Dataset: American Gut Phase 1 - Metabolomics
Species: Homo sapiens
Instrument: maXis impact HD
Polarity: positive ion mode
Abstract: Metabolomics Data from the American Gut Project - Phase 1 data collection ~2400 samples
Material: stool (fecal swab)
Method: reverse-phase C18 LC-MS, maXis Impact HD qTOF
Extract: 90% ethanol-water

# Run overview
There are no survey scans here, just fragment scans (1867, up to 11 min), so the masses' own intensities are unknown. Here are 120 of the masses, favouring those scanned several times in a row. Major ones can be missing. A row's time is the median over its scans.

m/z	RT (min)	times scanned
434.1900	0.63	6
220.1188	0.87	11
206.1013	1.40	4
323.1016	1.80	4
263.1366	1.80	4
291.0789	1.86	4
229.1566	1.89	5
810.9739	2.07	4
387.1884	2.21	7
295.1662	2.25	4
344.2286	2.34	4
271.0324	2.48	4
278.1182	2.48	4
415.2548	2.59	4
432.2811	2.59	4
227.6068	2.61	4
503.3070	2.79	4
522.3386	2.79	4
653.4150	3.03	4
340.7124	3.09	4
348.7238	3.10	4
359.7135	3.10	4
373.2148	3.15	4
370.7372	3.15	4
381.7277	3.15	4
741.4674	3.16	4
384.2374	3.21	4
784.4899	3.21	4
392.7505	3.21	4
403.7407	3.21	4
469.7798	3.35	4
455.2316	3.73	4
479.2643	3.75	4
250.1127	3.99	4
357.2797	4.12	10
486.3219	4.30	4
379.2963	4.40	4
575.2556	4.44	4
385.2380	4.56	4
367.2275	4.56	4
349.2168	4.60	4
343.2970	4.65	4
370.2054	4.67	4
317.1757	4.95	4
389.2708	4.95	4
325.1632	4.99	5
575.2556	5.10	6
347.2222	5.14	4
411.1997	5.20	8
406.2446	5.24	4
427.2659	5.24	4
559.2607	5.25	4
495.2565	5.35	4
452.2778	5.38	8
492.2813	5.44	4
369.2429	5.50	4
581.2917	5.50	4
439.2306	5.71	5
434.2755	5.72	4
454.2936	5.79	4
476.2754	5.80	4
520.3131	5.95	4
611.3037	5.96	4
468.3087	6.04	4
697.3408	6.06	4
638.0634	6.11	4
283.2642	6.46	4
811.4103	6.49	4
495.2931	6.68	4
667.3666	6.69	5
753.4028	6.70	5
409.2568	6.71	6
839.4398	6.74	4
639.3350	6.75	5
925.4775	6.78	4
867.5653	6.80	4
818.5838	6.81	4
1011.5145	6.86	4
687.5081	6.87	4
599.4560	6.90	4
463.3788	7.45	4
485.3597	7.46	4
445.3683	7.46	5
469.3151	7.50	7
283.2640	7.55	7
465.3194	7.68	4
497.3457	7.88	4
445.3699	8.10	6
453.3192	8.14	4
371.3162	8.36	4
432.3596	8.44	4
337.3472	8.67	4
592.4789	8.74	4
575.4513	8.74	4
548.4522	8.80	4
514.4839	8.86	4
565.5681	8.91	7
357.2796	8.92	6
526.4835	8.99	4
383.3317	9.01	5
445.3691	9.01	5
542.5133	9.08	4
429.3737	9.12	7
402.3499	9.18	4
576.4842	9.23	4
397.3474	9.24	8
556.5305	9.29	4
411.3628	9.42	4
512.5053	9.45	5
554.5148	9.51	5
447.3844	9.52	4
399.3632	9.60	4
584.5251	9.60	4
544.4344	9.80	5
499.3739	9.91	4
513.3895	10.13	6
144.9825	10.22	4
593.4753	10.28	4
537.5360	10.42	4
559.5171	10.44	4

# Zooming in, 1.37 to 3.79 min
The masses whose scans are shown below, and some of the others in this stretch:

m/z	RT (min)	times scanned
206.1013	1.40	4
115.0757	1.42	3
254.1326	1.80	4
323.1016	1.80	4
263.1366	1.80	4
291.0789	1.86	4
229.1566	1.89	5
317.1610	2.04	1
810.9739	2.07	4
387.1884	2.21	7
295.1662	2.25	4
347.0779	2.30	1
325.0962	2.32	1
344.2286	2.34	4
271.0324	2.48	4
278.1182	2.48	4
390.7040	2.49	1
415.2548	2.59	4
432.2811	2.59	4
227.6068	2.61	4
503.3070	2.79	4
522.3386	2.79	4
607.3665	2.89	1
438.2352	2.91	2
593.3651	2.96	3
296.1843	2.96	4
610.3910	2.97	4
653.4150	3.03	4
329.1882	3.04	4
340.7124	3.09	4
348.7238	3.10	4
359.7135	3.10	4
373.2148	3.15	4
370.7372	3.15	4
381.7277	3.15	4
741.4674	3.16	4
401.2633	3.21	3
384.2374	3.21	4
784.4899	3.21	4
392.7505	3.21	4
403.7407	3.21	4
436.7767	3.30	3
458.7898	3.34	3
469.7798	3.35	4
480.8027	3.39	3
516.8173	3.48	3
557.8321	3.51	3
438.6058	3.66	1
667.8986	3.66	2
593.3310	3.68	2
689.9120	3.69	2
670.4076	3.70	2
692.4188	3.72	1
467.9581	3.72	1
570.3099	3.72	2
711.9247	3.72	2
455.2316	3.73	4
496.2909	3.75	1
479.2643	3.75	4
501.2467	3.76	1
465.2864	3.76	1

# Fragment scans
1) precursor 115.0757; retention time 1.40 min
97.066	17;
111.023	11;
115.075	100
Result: Composition C6H11O2+; not identified further. A better scan would help confirm this.

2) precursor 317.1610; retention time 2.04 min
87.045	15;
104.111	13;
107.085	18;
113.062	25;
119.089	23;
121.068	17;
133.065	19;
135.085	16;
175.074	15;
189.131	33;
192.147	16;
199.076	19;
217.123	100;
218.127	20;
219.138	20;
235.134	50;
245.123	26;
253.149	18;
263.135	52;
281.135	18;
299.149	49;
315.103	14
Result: Neutral losses: H2O to 299.149. Small ions: 107.085 C8H11+.

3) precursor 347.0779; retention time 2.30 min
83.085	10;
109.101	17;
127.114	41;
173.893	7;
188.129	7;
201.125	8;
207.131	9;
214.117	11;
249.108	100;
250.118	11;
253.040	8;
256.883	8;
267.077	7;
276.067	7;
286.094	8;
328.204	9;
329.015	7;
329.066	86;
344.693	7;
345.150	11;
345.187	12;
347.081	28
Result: Neutral losses: H2O to 329.066. Small ions: 109.101 C8H13+, 83.085 C6H11+.

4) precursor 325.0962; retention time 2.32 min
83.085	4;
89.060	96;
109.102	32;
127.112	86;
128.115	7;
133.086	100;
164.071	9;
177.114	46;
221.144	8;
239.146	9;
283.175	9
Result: Small ions: 127.112 C8H15O+, 89.060 C4H9O2+. Ranked ion formulas (unconfirmed): C13H17N4O4S+, score 0.19.

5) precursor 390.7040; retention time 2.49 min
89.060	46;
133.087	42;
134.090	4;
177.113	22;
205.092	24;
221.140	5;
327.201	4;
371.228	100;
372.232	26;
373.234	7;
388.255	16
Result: Small ions: 89.060 C4H9O2+.

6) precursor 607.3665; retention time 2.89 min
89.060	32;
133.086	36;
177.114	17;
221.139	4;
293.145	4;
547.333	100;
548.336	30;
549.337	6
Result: Small ions: 89.060 C4H9O2+.

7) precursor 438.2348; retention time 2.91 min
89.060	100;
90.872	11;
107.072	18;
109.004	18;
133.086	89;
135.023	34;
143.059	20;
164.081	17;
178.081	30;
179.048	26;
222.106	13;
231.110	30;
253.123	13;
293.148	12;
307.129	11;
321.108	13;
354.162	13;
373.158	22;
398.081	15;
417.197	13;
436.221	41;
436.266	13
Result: Small ions: 143.059 C9H7N2+, 89.060 C4H9O2+.

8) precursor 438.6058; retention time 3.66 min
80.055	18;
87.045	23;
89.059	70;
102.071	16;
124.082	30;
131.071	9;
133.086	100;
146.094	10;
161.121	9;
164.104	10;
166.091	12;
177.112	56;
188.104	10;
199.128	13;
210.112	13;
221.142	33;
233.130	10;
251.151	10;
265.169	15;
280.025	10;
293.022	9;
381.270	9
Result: Small ions: 131.071 C6H11O3+, 89.059 C4H9O2+.

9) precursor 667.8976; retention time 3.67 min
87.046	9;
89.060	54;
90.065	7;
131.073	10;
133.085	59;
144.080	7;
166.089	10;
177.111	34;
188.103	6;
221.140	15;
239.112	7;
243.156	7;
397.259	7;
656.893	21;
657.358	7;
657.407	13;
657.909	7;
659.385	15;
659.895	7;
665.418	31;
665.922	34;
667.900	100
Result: Small ions: 144.080 C10H10N+, 89.060 C4H9O2+.

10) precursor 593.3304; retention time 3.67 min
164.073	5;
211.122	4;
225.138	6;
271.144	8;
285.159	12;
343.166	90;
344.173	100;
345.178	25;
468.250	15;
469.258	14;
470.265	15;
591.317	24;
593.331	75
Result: Likely formula C33H44N4O6 ([M+H]+, ion C33H45N4O6+). Class: Tetrapyrroles and derivatives.
Fragment ions:
211.122 C14H15N2+
225.138 C15H17N2+
271.144 C16H19N2O2+
285.159 C17H21N2O2+
343.166 C19H23N2O4+
344.173 C19H24N2O4+•
469.258 C28H37O6+
470.265 C26H36N3O5+
593.331 precursor
Ranked candidates for C33H44N4O6 [M+H]+:
CCC1=C(C)C(=O)NC1CC1=NC(=Cc2[nH]c(CC3NC(=O)C(CC)C3C)c(C)c2CCC(=O)O)C(CCC(=O)O)=C1C (in silico) 0.12
CCC=C(C)C(Cc1[nH]c(C=C2N=C(CC3NC(=O)C(C)=C3CC)C(C)=C2CCC(=O)O)c(CCC(=O)O)c1C)NC=O 0.04
not listed 0.84

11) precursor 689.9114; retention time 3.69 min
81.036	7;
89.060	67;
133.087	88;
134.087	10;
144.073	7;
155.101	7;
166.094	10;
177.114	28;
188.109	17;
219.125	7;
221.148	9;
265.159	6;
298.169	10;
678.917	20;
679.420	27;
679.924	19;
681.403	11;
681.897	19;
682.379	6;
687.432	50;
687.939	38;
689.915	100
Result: Small ions: 89.060 C4H9O2+.

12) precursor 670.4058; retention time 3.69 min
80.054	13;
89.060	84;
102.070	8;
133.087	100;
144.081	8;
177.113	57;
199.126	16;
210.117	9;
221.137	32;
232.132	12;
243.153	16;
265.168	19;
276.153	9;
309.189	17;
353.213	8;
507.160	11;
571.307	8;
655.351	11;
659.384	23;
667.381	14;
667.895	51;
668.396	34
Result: Small ions: 144.081 C10H10N+, 89.060 C4H9O2+.

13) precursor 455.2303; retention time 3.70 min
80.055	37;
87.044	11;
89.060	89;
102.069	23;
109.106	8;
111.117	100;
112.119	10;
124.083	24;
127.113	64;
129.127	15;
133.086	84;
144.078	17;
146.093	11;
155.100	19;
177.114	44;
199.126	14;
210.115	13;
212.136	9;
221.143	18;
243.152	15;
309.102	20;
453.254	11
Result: Small ions: 111.117 C8H15+, 89.060 C4H9O2+, 87.044 C4H7O2+.

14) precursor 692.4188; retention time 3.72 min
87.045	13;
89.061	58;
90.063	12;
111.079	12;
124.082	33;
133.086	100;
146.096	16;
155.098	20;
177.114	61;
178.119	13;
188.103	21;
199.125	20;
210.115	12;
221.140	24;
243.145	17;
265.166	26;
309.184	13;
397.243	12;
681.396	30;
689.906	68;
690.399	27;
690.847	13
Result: Ion formula probably C34H62NO13+. A better scan would help confirm this.

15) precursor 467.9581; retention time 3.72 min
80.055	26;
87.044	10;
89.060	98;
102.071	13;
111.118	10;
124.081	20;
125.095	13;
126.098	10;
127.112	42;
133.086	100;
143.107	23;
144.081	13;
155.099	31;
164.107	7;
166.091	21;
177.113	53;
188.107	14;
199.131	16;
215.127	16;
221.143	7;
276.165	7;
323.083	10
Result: Small ions: 164.107 C10H14NO+, 144.081 C10H10N+, 143.107 C8H15O2+, 127.112 C8H15O+, 89.060 C4H9O2+, 87.044 C4H7O2+.

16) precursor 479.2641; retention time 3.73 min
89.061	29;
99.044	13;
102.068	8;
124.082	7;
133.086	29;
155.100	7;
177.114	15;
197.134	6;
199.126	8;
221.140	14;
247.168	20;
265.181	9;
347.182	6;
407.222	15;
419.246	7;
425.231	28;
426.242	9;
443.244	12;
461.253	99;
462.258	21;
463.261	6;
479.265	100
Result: Likely formula C26H38O8 ([M+H]+, ion C26H39O8+).
Fragment ions:
99.044 C5H7O2+
247.168 C16H23O2+
407.222 C26H31O4+
425.231 C26H33O5+
443.244 C26H35O6+
461.253 C26H37O7+
479.265 precursor

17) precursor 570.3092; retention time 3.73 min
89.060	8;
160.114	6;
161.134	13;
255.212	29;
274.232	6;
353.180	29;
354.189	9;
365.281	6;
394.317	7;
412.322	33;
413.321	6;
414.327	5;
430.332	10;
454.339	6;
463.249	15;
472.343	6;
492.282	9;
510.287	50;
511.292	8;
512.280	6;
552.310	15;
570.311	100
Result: Likely formula C29H47NO8S ([M+H]+, ion C29H48NO8S+). Class: Steroids and steroid derivatives.
Fragment ions:
160.114 C8H18NS+
255.212 C16H31S+
354.189 C18H28NO6+
365.281 C26H37O+
463.249 C26H39O5S+
472.343 C29H46NO4+
510.287 C27H44NO6S+
512.280 C27H44O7S+•
570.311 precursor

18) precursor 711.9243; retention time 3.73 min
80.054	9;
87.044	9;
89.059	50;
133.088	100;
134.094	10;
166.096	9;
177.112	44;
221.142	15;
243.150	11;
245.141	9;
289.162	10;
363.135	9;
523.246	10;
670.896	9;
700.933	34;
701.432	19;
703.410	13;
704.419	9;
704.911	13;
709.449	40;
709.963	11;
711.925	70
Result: Small ions: 89.059 C4H9O2+, 87.044 C4H7O2+.

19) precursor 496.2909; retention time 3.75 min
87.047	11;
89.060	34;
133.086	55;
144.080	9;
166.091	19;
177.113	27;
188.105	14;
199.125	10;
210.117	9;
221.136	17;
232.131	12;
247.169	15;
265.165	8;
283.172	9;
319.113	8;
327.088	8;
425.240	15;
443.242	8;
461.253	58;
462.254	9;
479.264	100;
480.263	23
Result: Appears at about the same time as scan 16, and together they fit one molecule, C26H38O8, as [M+H]+ there and [M+NH4]+ here. That would make the ion C26H42NO8+.
Fragment ions:
89.060 C4H9O2+
247.169 C16H23O2+
265.165 C12H25O6+
425.240 C22H35NO7+•
443.242 C26H35O6+
461.253 C26H37O7+
479.264 C26H39O8+

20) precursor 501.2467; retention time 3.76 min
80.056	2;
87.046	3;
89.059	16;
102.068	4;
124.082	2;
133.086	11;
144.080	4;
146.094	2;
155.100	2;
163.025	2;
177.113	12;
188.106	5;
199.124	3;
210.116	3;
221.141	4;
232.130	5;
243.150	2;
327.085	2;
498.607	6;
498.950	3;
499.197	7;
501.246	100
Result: Elutes with scan 16, and the two masses fit one molecule, C26H38O8, as [M+H]+ there and [M+Na]+ here. That would make the ion C26H38NaO8+.

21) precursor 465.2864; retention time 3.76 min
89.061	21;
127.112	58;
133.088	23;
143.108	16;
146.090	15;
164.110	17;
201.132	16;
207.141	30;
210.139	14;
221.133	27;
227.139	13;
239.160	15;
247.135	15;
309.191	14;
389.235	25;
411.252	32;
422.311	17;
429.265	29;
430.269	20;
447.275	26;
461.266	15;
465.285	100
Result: Ion formula probably C26H41O7+. A better scan would help confirm this.

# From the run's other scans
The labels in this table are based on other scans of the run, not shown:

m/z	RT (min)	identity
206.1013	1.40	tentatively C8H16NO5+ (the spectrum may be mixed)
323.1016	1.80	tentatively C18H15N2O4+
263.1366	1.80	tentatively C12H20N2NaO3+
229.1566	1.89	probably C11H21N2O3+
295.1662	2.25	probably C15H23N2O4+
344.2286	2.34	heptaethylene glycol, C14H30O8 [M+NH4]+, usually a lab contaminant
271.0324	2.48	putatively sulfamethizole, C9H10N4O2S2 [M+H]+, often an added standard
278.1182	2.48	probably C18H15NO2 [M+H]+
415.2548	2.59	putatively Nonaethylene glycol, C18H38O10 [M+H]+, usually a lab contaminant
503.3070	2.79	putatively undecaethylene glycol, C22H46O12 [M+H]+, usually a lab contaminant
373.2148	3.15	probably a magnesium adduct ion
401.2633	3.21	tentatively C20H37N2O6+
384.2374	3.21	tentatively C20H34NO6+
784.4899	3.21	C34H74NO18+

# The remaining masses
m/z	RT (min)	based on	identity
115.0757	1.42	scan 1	probably C6H11O2+
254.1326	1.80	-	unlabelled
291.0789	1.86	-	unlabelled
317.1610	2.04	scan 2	unlabelled
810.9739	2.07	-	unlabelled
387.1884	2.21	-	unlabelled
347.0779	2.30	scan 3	unlabelled
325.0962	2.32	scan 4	unlabelled
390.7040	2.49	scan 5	unlabelled
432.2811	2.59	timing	probably [M+NH4]+ of the molecule that gives 415.2548 (putatively Nonaethylene glycol), usually a lab contaminant
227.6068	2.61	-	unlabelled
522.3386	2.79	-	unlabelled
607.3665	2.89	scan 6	unlabelled
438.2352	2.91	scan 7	unlabelled
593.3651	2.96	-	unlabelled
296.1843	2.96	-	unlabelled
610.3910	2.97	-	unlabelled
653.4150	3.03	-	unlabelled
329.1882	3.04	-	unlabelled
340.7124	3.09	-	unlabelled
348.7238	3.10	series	likely an ethoxylated polymer, one of a series with steps of C2H4O
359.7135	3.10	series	likely an ethoxylated polymer, one of a series with steps of C2H4O
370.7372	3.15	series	likely an ethoxylated polymer, one of a series with steps of C2H4O
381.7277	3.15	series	likely an ethoxylated polymer, one of a series with steps of C2H4O
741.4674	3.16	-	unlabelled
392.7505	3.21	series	likely an ethoxylated polymer, one of a series with steps of C2H4O
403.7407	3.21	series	likely an ethoxylated polymer, one of a series with steps of C2H4O
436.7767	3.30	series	likely an ethoxylated polymer, one of a series with steps of C2H4O
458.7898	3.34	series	likely an ethoxylated polymer, one of a series with steps of C2H4O
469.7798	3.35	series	likely an ethoxylated polymer, one of a series with steps of C2H4O
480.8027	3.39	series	likely an ethoxylated polymer, one of a series with steps of C2H4O
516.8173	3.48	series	likely an ethoxylated polymer, one of a series with steps of C2H4O
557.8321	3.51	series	likely an ethoxylated polymer, one of a series with steps of C2H4O
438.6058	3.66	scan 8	unlabelled
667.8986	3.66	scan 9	unlabelled
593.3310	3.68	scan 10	probably C33H44N4O6 [M+H]+
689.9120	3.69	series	likely an ethoxylated polymer, one of a series with steps of C2H4O
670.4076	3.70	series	likely an ethoxylated polymer, one of a series with steps of C2H4O
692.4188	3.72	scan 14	tentatively C34H62NO13+, in a PEG-type series, so probably a contaminant
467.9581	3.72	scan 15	unlabelled
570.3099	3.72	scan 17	probably C29H47NO8S [M+H]+
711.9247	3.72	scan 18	unlabelled
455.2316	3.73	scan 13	unlabelled
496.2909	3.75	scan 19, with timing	probably [M+NH4]+ of the molecule that gives 479.2643 (C26H38O8)
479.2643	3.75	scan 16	probably C26H38O8 [M+H]+
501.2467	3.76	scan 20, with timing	probably [M+Na]+ of the molecule that gives 479.2643 (C26H38O8)
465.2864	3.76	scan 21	tentatively C26H41O7+

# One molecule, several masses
- At 2.59 min, 2 masses probably come from one molecule, putatively Nonaethylene glycol (C18H38O10), usually a lab contaminant: 415.2548 [M+H]+ and 432.2811 [M+NH4]+.
- At 3.75 min, 3 masses probably come from one molecule, C26H38O8: 479.2643 [M+H]+, 501.2467 [M+Na]+ and 496.2909 [M+NH4]+.